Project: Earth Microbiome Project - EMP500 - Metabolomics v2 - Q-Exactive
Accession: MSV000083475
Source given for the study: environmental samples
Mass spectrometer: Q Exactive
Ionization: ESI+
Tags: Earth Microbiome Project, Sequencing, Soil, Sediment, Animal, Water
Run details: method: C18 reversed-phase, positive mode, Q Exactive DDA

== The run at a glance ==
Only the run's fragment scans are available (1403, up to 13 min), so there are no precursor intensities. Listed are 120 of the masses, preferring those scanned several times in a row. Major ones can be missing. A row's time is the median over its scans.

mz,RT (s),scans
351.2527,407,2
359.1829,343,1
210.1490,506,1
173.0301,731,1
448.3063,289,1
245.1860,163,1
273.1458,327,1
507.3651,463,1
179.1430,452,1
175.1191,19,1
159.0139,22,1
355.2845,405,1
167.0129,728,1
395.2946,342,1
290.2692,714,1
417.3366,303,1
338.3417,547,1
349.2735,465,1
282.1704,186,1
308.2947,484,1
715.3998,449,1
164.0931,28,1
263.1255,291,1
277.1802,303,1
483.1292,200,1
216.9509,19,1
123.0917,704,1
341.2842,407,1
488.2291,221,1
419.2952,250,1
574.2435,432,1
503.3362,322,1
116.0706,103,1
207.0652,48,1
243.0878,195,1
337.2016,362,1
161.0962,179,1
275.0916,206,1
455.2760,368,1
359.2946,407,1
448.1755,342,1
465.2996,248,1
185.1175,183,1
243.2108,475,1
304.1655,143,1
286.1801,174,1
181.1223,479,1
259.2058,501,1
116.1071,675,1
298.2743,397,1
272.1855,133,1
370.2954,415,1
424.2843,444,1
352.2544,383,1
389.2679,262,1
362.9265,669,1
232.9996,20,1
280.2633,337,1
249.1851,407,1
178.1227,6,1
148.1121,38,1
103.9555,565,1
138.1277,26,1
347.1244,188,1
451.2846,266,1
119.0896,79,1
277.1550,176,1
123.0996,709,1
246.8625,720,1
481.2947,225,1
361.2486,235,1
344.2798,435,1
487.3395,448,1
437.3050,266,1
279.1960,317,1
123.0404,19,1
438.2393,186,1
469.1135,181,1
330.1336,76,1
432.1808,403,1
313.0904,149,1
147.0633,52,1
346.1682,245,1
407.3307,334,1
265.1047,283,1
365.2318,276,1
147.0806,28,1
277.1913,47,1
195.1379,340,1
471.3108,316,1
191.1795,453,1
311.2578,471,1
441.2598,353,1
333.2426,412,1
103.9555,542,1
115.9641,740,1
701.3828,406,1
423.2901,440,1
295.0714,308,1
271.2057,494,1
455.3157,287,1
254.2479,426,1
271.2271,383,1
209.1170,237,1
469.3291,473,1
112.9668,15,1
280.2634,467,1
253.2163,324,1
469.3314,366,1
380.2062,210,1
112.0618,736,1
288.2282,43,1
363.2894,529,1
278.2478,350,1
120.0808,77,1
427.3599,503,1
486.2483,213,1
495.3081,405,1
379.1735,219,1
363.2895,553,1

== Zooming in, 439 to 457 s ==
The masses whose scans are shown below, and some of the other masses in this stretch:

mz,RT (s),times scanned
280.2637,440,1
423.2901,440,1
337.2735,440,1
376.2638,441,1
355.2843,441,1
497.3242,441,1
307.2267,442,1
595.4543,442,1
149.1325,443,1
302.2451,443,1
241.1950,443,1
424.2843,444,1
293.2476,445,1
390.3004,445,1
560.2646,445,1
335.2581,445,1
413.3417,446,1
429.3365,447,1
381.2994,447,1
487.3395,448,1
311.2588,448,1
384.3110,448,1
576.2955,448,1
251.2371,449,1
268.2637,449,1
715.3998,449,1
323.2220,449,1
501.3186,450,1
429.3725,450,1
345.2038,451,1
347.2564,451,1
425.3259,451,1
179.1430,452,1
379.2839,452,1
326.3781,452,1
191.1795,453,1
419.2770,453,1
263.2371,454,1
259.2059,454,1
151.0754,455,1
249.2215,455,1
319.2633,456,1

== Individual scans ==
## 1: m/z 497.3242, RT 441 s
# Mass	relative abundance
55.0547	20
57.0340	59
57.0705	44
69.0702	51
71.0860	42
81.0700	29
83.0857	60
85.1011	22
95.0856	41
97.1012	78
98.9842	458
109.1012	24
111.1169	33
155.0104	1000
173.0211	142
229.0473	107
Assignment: [M+H]+ of LPG O-18:1, C24H49O8P.
Assigned peaks: m/z 57.0340 C3H5O+; m/z 57.0705 C4H9+; m/z 69.0702 C5H9+; m/z 71.0860 C5H11+; m/z 83.0857 C6H11+; m/z 95.0856 C7H11+; m/z 97.1012 C7H13+; m/z 98.9842 H4O4P+; m/z 155.0104 C3H8O5P+; m/z 173.0211 C3H10O6P+; m/z 229.0473 C6H14O7P+

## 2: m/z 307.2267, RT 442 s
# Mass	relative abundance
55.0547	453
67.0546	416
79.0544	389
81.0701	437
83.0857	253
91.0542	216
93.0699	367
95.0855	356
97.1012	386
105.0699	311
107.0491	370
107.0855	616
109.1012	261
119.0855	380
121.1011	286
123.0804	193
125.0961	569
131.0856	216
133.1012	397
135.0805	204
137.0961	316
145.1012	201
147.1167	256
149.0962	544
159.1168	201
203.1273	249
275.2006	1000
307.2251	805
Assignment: Ion formula C19H31O3+; adduct and structure open.
Assigned peaks: m/z 55.0547 C4H7+; m/z 67.0546 C5H7+; m/z 79.0544 C6H7+; m/z 81.0701 C6H9+; m/z 83.0857 C6H11+; m/z 91.0542 C7H7+; m/z 93.0699 C7H9+; m/z 95.0855 C7H11+; m/z 97.1012 C7H13+; m/z 105.0699 C8H9+; m/z 107.0491 C7H7O+; m/z 107.0855 C8H11+; m/z 109.1012 C8H13+; m/z 119.0855 C9H11+; m/z 123.0804 C8H11O+; m/z 125.0961 C8H13O+; m/z 135.0805 C9H11O+; m/z 137.0961 C9H13O+; m/z 149.0962 C10H13O+; m/z 159.1168 C12H15+; m/z 275.2006 C18H27O2+; m/z 307.2251 C19H31O3+ precursor

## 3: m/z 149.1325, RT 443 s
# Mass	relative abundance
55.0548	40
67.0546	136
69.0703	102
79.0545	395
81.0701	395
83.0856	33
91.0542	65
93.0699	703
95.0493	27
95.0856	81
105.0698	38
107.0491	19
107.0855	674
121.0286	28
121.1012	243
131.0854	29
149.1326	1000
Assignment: Ion formula C11H17+; adduct and structure open.
Assigned peaks: m/z 55.0548 C4H7+; m/z 67.0546 C5H7+; m/z 69.0703 C5H9+; m/z 79.0545 C6H7+; m/z 81.0701 C6H9+; m/z 83.0856 C6H11+; m/z 91.0542 C7H7+; m/z 93.0699 C7H9+; m/z 95.0856 C7H11+; m/z 105.0698 C8H9+; m/z 107.0855 C8H11+; m/z 149.1326 C11H17+ precursor

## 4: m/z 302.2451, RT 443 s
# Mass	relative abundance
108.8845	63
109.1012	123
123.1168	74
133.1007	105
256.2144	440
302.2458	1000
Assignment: Ion formula C18H33NNaO+; adduct and structure open. Another ion of the same compound would help confirm this.

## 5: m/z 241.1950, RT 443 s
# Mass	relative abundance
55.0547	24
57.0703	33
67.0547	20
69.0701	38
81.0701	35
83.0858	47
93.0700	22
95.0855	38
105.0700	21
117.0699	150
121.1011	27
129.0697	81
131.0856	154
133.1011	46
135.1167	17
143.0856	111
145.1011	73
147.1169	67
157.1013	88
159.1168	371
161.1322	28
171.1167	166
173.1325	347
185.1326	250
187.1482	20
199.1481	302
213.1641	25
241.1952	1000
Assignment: Ion formula C18H25+; adduct and structure open.
Assigned peaks: m/z 55.0547 C4H7+; m/z 57.0703 C4H9+; m/z 67.0547 C5H7+; m/z 69.0701 C5H9+; m/z 81.0701 C6H9+; m/z 83.0858 C6H11+; m/z 93.0700 C7H9+; m/z 95.0855 C7H11+; m/z 105.0700 C8H9+; m/z 117.0699 C9H9+; m/z 129.0697 C10H9+; m/z 143.0856 C11H11+; m/z 157.1013 C12H13+; m/z 159.1168 C12H15+; m/z 161.1322 C12H17+; m/z 171.1167 C13H15+; m/z 173.1325 C13H17+; m/z 185.1326 C14H17+; m/z 187.1482 C14H19+; m/z 199.1481 C15H19+; m/z 213.1641 C16H21+; m/z 241.1952 C18H25+ precursor

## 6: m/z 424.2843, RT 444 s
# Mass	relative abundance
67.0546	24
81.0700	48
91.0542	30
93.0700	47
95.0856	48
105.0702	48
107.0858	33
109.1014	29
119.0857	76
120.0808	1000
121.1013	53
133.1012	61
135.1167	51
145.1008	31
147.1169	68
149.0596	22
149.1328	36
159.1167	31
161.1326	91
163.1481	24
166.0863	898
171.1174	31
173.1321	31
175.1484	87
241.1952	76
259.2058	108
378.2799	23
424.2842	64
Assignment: Ion C27H38NO3+, likely [M+H]+ of C27H37NO3; structure open. Likely class: Carboxylic acids and derivatives.
Assigned peaks: m/z 81.0700 C6H9+; m/z 93.0700 C7H9+; m/z 95.0856 C7H11+; m/z 105.0702 C8H9+; m/z 119.0857 C9H11+; m/z 120.0808 C8H10N+; m/z 161.1326 C12H17+; m/z 166.0863 C9H12NO2+; m/z 175.1484 C13H19+; m/z 241.1952 C18H25+; m/z 259.2058 C18H27O+; m/z 424.2842 C27H38NO3+ precursor

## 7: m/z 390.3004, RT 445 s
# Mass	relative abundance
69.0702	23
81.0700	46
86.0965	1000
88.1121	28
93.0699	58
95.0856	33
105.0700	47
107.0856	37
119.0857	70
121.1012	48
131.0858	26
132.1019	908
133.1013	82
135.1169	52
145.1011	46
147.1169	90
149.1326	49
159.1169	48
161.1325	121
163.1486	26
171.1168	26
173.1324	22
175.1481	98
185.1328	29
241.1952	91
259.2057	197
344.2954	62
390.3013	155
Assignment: FA 18:4 amide of leucine, C24H39NO3, [M+H]+ (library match).
Assigned peaks: m/z 69.0702 C5H9+; m/z 81.0700 C6H9+; m/z 86.0965 C5H12N+; m/z 88.1121 C5H14N+; m/z 93.0699 C7H9+; m/z 95.0856 C7H11+; m/z 105.0700 C8H9+; m/z 107.0856 C8H11+; m/z 119.0857 C9H11+; m/z 132.1019 C6H14NO2+; m/z 149.1326 C11H17+; m/z 159.1169 C12H15+; m/z 161.1325 C12H17+; m/z 163.1486 C12H19+; m/z 171.1168 C13H15+; m/z 173.1324 C13H17+; m/z 175.1481 C13H19+; m/z 185.1328 C14H17+; m/z 241.1952 C18H25+; m/z 259.2057 C18H27O+; m/z 344.2954 C23H38NO+; m/z 390.3013 C24H40NO3+ precursor

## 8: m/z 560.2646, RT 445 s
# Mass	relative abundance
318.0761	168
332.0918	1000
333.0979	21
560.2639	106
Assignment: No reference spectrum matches. Tentative formulas, best first: C33H38NO7+ 0.81. If right, neutral C33H37NO7, [M+H]+. Under C33H38NO7+: assigned ions: 332.0918 C20H14NO4+, 318.0761 C19H12NO4+.

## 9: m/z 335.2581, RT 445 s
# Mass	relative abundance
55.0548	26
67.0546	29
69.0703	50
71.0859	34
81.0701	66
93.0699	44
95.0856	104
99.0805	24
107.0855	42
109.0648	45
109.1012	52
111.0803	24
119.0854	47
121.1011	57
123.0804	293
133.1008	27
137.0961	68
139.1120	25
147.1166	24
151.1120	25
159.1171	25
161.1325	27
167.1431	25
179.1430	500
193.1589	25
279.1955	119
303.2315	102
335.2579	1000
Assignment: Ion formula C21H35O3+; adduct and structure open.
Assigned peaks: m/z 55.0548 C4H7+; m/z 67.0546 C5H7+; m/z 69.0703 C5H9+; m/z 71.0859 C5H11+; m/z 81.0701 C6H9+; m/z 93.0699 C7H9+; m/z 95.0856 C7H11+; m/z 99.0805 C6H11O+; m/z 107.0855 C8H11+; m/z 109.0648 C7H9O+; m/z 109.1012 C8H13+; m/z 111.0803 C7H11O+; m/z 119.0854 C9H11+; m/z 123.0804 C8H11O+; m/z 137.0961 C9H13O+; m/z 139.1120 C9H15O+; m/z 151.1120 C10H15O+; m/z 159.1171 C12H15+; m/z 161.1325 C12H17+; m/z 167.1431 C11H19O+; m/z 179.1430 C12H19O+; m/z 193.1589 C13H21O+; m/z 279.1955 C17H27O3+; m/z 303.2315 C20H31O2+; m/z 335.2579 C21H35O3+ precursor

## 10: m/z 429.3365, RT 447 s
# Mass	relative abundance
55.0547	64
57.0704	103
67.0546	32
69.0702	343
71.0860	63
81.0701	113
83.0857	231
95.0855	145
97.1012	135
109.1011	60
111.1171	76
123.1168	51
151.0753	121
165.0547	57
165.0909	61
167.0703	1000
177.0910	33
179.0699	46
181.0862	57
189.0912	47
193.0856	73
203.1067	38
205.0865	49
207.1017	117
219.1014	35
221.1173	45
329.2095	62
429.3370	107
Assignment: Ion formula C28H45O3+; adduct and structure open. Likely class: Prenol lipids.
Assigned peaks: m/z 55.0547 C4H7+; m/z 57.0704 C4H9+; m/z 69.0702 C5H9+; m/z 71.0860 C5H11+; m/z 81.0701 C6H9+; m/z 83.0857 C6H11+; m/z 95.0855 C7H11+; m/z 97.1012 C7H13+; m/z 109.1011 C8H13+; m/z 111.1171 C8H15+; m/z 123.1168 C9H15+; m/z 151.0753 C9H11O2+; m/z 165.0547 C9H9O3+; m/z 165.0909 C10H13O2+; m/z 167.0703 C9H11O3+; m/z 179.0699 C10H11O3+; m/z 181.0862 C10H13O3+; m/z 189.0912 C12H13O2+; m/z 193.0856 C11H13O3+; m/z 205.0865 C12H13O3+; m/z 207.1017 C12H15O3+; m/z 221.1173 C13H17O3+; m/z 429.3370 C28H45O3+ precursor

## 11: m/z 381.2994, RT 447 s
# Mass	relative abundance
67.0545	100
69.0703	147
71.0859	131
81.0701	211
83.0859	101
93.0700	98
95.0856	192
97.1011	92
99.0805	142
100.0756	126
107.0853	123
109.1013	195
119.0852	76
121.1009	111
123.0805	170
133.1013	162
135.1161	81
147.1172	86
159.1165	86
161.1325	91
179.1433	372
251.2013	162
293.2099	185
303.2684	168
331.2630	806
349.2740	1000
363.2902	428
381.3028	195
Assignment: Ion formula C23H41O4+; adduct and structure open.
Assigned peaks: m/z 67.0545 C5H7+; m/z 69.0703 C5H9+; m/z 71.0859 C5H11+; m/z 81.0701 C6H9+; m/z 83.0859 C6H11+; m/z 93.0700 C7H9+; m/z 95.0856 C7H11+; m/z 97.1011 C7H13+; m/z 99.0805 C6H11O+; m/z 107.0853 C8H11+; m/z 109.1013 C8H13+; m/z 119.0852 C9H11+; m/z 123.0805 C8H11O+; m/z 159.1165 C12H15+; m/z 161.1325 C12H17+; m/z 179.1433 C12H19O+; m/z 251.2013 C16H27O2+; m/z 303.2684 C21H35O+; m/z 331.2630 C22H35O2+; m/z 349.2740 C22H37O3+; m/z 363.2902 C23H39O3+; m/z 381.3028 C23H41O4+ precursor

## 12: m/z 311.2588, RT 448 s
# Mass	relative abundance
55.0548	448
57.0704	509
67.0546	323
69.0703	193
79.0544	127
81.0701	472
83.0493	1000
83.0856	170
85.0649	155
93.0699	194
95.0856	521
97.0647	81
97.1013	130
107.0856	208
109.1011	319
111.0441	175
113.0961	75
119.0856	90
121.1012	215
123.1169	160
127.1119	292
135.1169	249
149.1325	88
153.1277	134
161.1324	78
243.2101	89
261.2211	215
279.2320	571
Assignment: Ion formula C19H35O3+; adduct and structure open. Likely class: Fatty Acyls.
Assigned peaks: m/z 55.0548 C4H7+; m/z 57.0704 C4H9+; m/z 67.0546 C5H7+; m/z 69.0703 C5H9+; m/z 79.0544 C6H7+; m/z 81.0701 C6H9+; m/z 83.0493 C5H7O+; m/z 83.0856 C6H11+; m/z 85.0649 C5H9O+; m/z 93.0699 C7H9+; m/z 95.0856 C7H11+; m/z 97.0647 C6H9O+; m/z 97.1013 C7H13+; m/z 107.0856 C8H11+; m/z 109.1011 C8H13+; m/z 111.0441 C6H7O2+; m/z 113.0961 C7H13O+; m/z 119.0856 C9H11+; m/z 123.1169 C9H15+; m/z 127.1119 C8H15O+; m/z 149.1325 C11H17+; m/z 153.1277 C10H17O+; m/z 161.1324 C12H17+; m/z 243.2101 C18H27+; m/z 261.2211 C18H29O+; m/z 279.2320 C18H31O2+

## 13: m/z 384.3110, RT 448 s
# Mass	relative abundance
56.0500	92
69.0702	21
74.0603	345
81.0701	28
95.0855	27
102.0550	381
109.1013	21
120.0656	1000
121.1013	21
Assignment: Ion formula C22H42NO4+; adduct and structure open. Likely class: Carboxylic acids and derivatives.
Assigned peaks: m/z 56.0500 C3H6N+; m/z 74.0603 C3H8NO+; m/z 102.0550 C4H8NO2+; m/z 120.0656 C4H10NO3+

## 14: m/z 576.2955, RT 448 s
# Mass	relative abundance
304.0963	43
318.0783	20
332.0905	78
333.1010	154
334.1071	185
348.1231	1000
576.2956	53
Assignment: Best ion formula, uncertain: C34H42NO7+.
Assigned peaks: m/z 304.0963 C19H14NO3+; m/z 334.1071 C20H16NO4+; m/z 348.1231 C21H18NO4+; m/z 576.2956 C34H42NO7+ precursor

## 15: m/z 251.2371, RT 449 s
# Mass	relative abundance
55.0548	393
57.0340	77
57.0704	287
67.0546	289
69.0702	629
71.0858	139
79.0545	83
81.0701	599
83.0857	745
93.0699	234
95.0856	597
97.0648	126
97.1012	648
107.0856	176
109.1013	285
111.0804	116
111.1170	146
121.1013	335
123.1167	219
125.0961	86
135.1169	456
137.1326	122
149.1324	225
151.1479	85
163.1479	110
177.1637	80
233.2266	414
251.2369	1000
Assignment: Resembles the [M+H-H2O]+ spectrum of FA 18:1 (m/z 265.2526); the precursor differs by -CH2. That gives C17H31O+.
Assigned peaks: m/z 55.0548 C4H7+; m/z 57.0340 C3H5O+; m/z 57.0704 C4H9+; m/z 67.0546 C5H7+; m/z 69.0702 C5H9+; m/z 71.0858 C5H11+; m/z 79.0545 C6H7+; m/z 81.0701 C6H9+; m/z 83.0857 C6H11+; m/z 93.0699 C7H9+; m/z 95.0856 C7H11+; m/z 97.0648 C6H9O+; m/z 97.1012 C7H13+; m/z 107.0856 C8H11+; m/z 109.1013 C8H13+; m/z 111.0804 C7H11O+; m/z 111.1170 C8H15+; m/z 123.1167 C9H15+; m/z 125.0961 C8H13O+; m/z 137.1326 C10H17+; m/z 149.1324 C11H17+; m/z 151.1479 C11H19+; m/z 163.1479 C12H19+; m/z 177.1637 C13H21+; m/z 233.2266 C17H29+; m/z 251.2369 C17H31O+ precursor

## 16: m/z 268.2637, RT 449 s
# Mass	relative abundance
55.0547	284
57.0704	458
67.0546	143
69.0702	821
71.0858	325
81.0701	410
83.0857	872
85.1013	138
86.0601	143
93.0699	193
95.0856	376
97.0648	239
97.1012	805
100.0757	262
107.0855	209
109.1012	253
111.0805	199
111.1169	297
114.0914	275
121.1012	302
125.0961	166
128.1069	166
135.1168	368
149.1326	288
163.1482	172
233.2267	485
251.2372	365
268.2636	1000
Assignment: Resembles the [M+H]+ spectrum of FA 18:1 amide (m/z 282.2791); the precursor differs by -CH2. Likely C17H33NO, observed as [M+H]+. Reads as one CH2 fewer (demethylated form or lower homolog).
Assigned peaks: m/z 55.0547 C4H7+; m/z 57.0704 C4H9+; m/z 67.0546 C5H7+; m/z 69.0702 C5H9+; m/z 71.0858 C5H11+; m/z 81.0701 C6H9+; m/z 83.0857 C6H11+; m/z 85.1013 C6H13+; m/z 86.0601 C4H8NO+; m/z 93.0699 C7H9+; m/z 95.0856 C7H11+; m/z 97.0648 C6H9O+; m/z 97.1012 C7H13+; m/z 100.0757 C5H10NO+; m/z 107.0855 C8H11+; m/z 109.1012 C8H13+; m/z 111.0805 C7H11O+; m/z 111.1169 C8H15+; m/z 114.0914 C6H12NO+; m/z 125.0961 C8H13O+; m/z 128.1069 C7H14NO+; m/z 233.2267 C17H29+; m/z 251.2372 C17H31O+; m/z 268.2636 C17H34NO+ precursor

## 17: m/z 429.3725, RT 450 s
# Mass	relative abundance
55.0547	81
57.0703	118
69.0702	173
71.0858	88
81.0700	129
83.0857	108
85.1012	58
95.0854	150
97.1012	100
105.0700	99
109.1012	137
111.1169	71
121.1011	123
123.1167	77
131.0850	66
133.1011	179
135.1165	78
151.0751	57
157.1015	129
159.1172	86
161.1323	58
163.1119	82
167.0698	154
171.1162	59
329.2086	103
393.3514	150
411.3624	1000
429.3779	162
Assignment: Ion C29H49O2+, likely [M+H]+ of C29H48O2; structure open.
Possible structures for C29H48O2 [M+H]+ (probability): 6alpha-hydroxystigmast-4-en-3-one, CCC(CCC(C)C1CCC2C3CC(O)C4=CC(=O)CCC4(C)C3CCC12C)C(C)C (0.08); CCC(CCC(C)C1CCC2C3C(=O)C=C4CC(O)CCC4(C)C3CCC12C)C(C)C (0.08); none of these (0.84)
Assigned peaks: m/z 55.0547 C4H7+; m/z 57.0703 C4H9+; m/z 69.0702 C5H9+; m/z 71.0858 C5H11+; m/z 81.0700 C6H9+; m/z 83.0857 C6H11+; m/z 85.1012 C6H13+; m/z 95.0854 C7H11+; m/z 97.1012 C7H13+; m/z 105.0700 C8H9+; m/z 109.1012 C8H13+; m/z 111.1169 C8H15+; m/z 123.1167 C9H15+; m/z 151.0751 C9H11O2+; m/z 157.1015 C12H13+; m/z 159.1172 C12H15+; m/z 161.1323 C12H17+; m/z 163.1119 C11H15O+; m/z 171.1162 C13H15+; m/z 393.3514 C29H45+; m/z 411.3624 C29H47O+; m/z 429.3779 C29H49O2+ precursor

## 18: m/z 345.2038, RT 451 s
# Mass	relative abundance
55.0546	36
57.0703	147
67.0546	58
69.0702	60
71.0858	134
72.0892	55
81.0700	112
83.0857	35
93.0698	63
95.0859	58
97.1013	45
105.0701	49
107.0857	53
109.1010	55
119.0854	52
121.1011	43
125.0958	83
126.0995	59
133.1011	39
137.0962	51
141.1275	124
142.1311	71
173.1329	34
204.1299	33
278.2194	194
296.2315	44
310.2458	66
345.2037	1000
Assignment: Ion formula C19H30NaO4+; adduct and structure open. Another ion of the same compound would help confirm this.
Assigned peaks: m/z 55.0546 C4H7+; m/z 57.0703 C4H9+; m/z 67.0546 C5H7+; m/z 69.0702 C5H9+; m/z 71.0858 C5H11+; m/z 81.0700 C6H9+; m/z 83.0857 C6H11+; m/z 93.0698 C7H9+; m/z 95.0859 C7H11+; m/z 97.1013 C7H13+; m/z 105.0701 C8H9+; m/z 107.0857 C8H11+; m/z 109.1010 C8H13+; m/z 119.0854 C9H11+; m/z 125.0958 C8H13O+; m/z 137.0962 C9H13O+; m/z 141.1275 C9H17O+; m/z 173.1329 C13H17+; m/z 345.2037 C19H30NaO4+ precursor

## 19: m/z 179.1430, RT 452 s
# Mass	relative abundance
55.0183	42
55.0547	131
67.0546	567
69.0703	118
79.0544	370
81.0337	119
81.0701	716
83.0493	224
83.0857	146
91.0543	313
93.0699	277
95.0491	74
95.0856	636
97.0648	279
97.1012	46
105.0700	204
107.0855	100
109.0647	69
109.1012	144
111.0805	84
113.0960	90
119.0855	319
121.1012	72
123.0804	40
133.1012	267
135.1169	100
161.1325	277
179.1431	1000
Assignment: Ion formula C12H19O+; adduct and structure open.
Assigned peaks: m/z 55.0183 C3H3O+; m/z 55.0547 C4H7+; m/z 67.0546 C5H7+; m/z 69.0703 C5H9+; m/z 79.0544 C6H7+; m/z 81.0337 C5H5O+; m/z 81.0701 C6H9+; m/z 83.0493 C5H7O+; m/z 83.0857 C6H11+; m/z 91.0543 C7H7+; m/z 93.0699 C7H9+; m/z 95.0491 C6H7O+; m/z 95.0856 C7H11+; m/z 97.0648 C6H9O+; m/z 97.1012 C7H13+; m/z 105.0700 C8H9+; m/z 107.0855 C8H11+; m/z 109.0647 C7H9O+; m/z 109.1012 C8H13+; m/z 111.0805 C7H11O+; m/z 113.0960 C7H13O+; m/z 119.0855 C9H11+; m/z 123.0804 C8H11O+; m/z 161.1325 C12H17+; m/z 179.1431 C12H19O+ precursor

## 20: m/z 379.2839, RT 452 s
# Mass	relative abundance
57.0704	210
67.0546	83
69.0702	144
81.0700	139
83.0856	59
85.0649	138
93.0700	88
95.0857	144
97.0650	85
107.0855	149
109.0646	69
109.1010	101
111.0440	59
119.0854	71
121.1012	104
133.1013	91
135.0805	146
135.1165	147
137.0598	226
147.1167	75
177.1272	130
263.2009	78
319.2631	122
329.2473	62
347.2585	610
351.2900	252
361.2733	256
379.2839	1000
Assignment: Ion formula C23H39O4+; adduct and structure open.
Assigned peaks: m/z 57.0704 C4H9+; m/z 67.0546 C5H7+; m/z 69.0702 C5H9+; m/z 81.0700 C6H9+; m/z 83.0856 C6H11+; m/z 85.0649 C5H9O+; m/z 93.0700 C7H9+; m/z 95.0857 C7H11+; m/z 97.0650 C6H9O+; m/z 107.0855 C8H11+; m/z 109.0646 C7H9O+; m/z 109.1010 C8H13+; m/z 111.0440 C6H7O2+; m/z 119.0854 C9H11+; m/z 135.0805 C9H11O+; m/z 137.0598 C8H9O2+; m/z 177.1272 C12H17O+; m/z 263.2009 C17H27O2+; m/z 319.2631 C21H35O2+; m/z 329.2473 C22H33O2+; m/z 347.2585 C22H35O3+; m/z 351.2900 C22H39O3+; m/z 361.2733 C23H37O3+; m/z 379.2839 C23H39O4+ precursor

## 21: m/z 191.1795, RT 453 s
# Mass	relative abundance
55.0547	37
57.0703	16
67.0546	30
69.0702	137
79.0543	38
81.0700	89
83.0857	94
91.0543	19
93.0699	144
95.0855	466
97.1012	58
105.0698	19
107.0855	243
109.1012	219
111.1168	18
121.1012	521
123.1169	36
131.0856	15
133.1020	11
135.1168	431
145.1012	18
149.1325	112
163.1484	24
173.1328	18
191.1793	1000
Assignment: Ion formula C14H23+; adduct and structure open.
Assigned peaks: m/z 55.0547 C4H7+; m/z 67.0546 C5H7+; m/z 69.0702 C5H9+; m/z 79.0543 C6H7+; m/z 81.0700 C6H9+; m/z 83.0857 C6H11+; m/z 93.0699 C7H9+; m/z 95.0855 C7H11+; m/z 97.1012 C7H13+; m/z 107.0855 C8H11+; m/z 109.1012 C8H13+; m/z 123.1169 C9H15+; m/z 149.1325 C11H17+; m/z 163.1484 C12H19+; m/z 191.1793 C14H23+ precursor

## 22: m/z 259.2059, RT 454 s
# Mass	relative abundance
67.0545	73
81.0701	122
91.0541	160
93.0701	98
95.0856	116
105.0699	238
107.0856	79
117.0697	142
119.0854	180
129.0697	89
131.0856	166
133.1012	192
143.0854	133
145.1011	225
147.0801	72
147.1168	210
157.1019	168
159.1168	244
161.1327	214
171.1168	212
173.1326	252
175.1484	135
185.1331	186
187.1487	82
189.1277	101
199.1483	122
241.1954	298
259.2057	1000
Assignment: Ion formula C18H27O+; adduct and structure open. Likely class: Fatty Acyls.
Assigned peaks: m/z 67.0545 C5H7+; m/z 81.0701 C6H9+; m/z 91.0541 C7H7+; m/z 93.0701 C7H9+; m/z 95.0856 C7H11+; m/z 105.0699 C8H9+; m/z 107.0856 C8H11+; m/z 117.0697 C9H9+; m/z 119.0854 C9H11+; m/z 129.0697 C10H9+; m/z 143.0854 C11H11+; m/z 147.0801 C10H11O+; m/z 157.1019 C12H13+; m/z 159.1168 C12H15+; m/z 161.1327 C12H17+; m/z 171.1168 C13H15+; m/z 173.1326 C13H17+; m/z 175.1484 C13H19+; m/z 185.1331 C14H17+; m/z 187.1487 C14H19+; m/z 189.1277 C13H17O+; m/z 199.1483 C15H19+; m/z 241.1954 C18H25+; m/z 259.2057 C18H27O+ precursor

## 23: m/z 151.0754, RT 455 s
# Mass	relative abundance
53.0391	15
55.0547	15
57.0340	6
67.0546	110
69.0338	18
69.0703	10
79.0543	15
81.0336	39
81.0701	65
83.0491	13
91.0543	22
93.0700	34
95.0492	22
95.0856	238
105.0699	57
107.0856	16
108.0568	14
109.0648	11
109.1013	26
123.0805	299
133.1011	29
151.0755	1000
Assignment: Ion C9H11O2+, likely [M+H]+ of C9H10O2; structure open.
Possible structures for C9H10O2 [M+H]+ (probability): 2-Ethyl-4-(2-furanyl)-2-propenal, CCC(C=O)=Cc1ccco1 (0.12); 2-methyl-3-(3-methylfuran-2-yl)prop-2-enal, CC(C=O)=Cc1occc1C (0.06); none of these (0.82)
Assigned peaks: m/z 53.0391 C4H5+; m/z 55.0547 C4H7+; m/z 67.0546 C5H7+; m/z 69.0338 C4H5O+; m/z 79.0543 C6H7+; m/z 81.0336 C5H5O+; m/z 81.0701 C6H9+; m/z 83.0491 C5H7O+; m/z 91.0543 C7H7+; m/z 93.0700 C7H9+; m/z 95.0492 C6H7O+; m/z 95.0856 C7H11+; m/z 105.0699 C8H9+; m/z 107.0856 C8H11+; m/z 123.0805 C8H11O+; m/z 151.0755 C9H11O2+ precursor

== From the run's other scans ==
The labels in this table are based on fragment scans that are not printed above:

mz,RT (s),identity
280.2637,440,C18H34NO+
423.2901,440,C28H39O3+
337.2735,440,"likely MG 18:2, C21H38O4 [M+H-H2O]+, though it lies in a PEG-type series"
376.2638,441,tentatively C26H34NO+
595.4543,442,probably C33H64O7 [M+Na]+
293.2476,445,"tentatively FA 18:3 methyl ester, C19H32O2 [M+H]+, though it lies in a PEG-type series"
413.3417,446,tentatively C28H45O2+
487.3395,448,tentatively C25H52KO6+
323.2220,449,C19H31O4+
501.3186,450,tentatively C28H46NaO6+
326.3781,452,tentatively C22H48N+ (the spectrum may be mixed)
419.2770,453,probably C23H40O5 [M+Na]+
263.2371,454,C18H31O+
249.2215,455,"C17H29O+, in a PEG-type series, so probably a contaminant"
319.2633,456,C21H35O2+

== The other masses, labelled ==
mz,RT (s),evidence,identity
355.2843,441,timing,"probably [M+H]+ of the molecule that gives 337.2735 (likely MG 18:2), though it lies in a PEG-type series"
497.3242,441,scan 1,"LPG O-18:1, C24H49O8P [M+H]+"
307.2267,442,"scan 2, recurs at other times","C19H31O3+ (perhaps background, or a peak's tail)"
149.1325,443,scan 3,C11H17+
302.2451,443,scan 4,probably C18H33NNaO+
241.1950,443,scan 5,C18H25+
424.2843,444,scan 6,probably C27H37NO3 [M+H]+
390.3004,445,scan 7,"putatively FA 18:4 amide of leucine, C24H39NO3 [M+H]+"
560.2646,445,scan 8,no label
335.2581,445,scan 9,C21H35O3+
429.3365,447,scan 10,C28H45O3+
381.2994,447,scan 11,"C23H41O4+, in a PEG-type series, so probably a contaminant"
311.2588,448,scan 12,C19H35O3+
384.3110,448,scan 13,C22H42NO4+
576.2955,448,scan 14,tentatively C34H42NO7+
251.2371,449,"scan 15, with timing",probably [M+H-NH3]+ of the molecule that gives 268.2637 (C17H33NO)
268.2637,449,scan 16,probably C17H33NO [M+H]+
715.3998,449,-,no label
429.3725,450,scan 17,probably C29H48O2 [M+H]+
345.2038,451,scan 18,probably C19H30NaO4+
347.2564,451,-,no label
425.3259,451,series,"probably a PEG-type polymer or detergent, one of a series 44.026 Da apart in neutral mass"
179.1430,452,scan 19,C12H19O+
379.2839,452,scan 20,C23H39O4+
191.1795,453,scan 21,C14H23+
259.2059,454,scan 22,C18H27O+
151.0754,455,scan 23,probably C9H10O2 [M+H]+

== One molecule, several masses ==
- At 440 s, 2 masses probably come from one molecule, likely MG 18:2 (C21H38O4), though it lies in a PEG-type series: 337.2735 [M+H-H2O]+ and 355.2843 [M+H]+.
- At 449 s, 2 masses probably come from one molecule, C17H33NO: 268.2637 [M+H]+ and 251.2371 [M+H-NH3]+.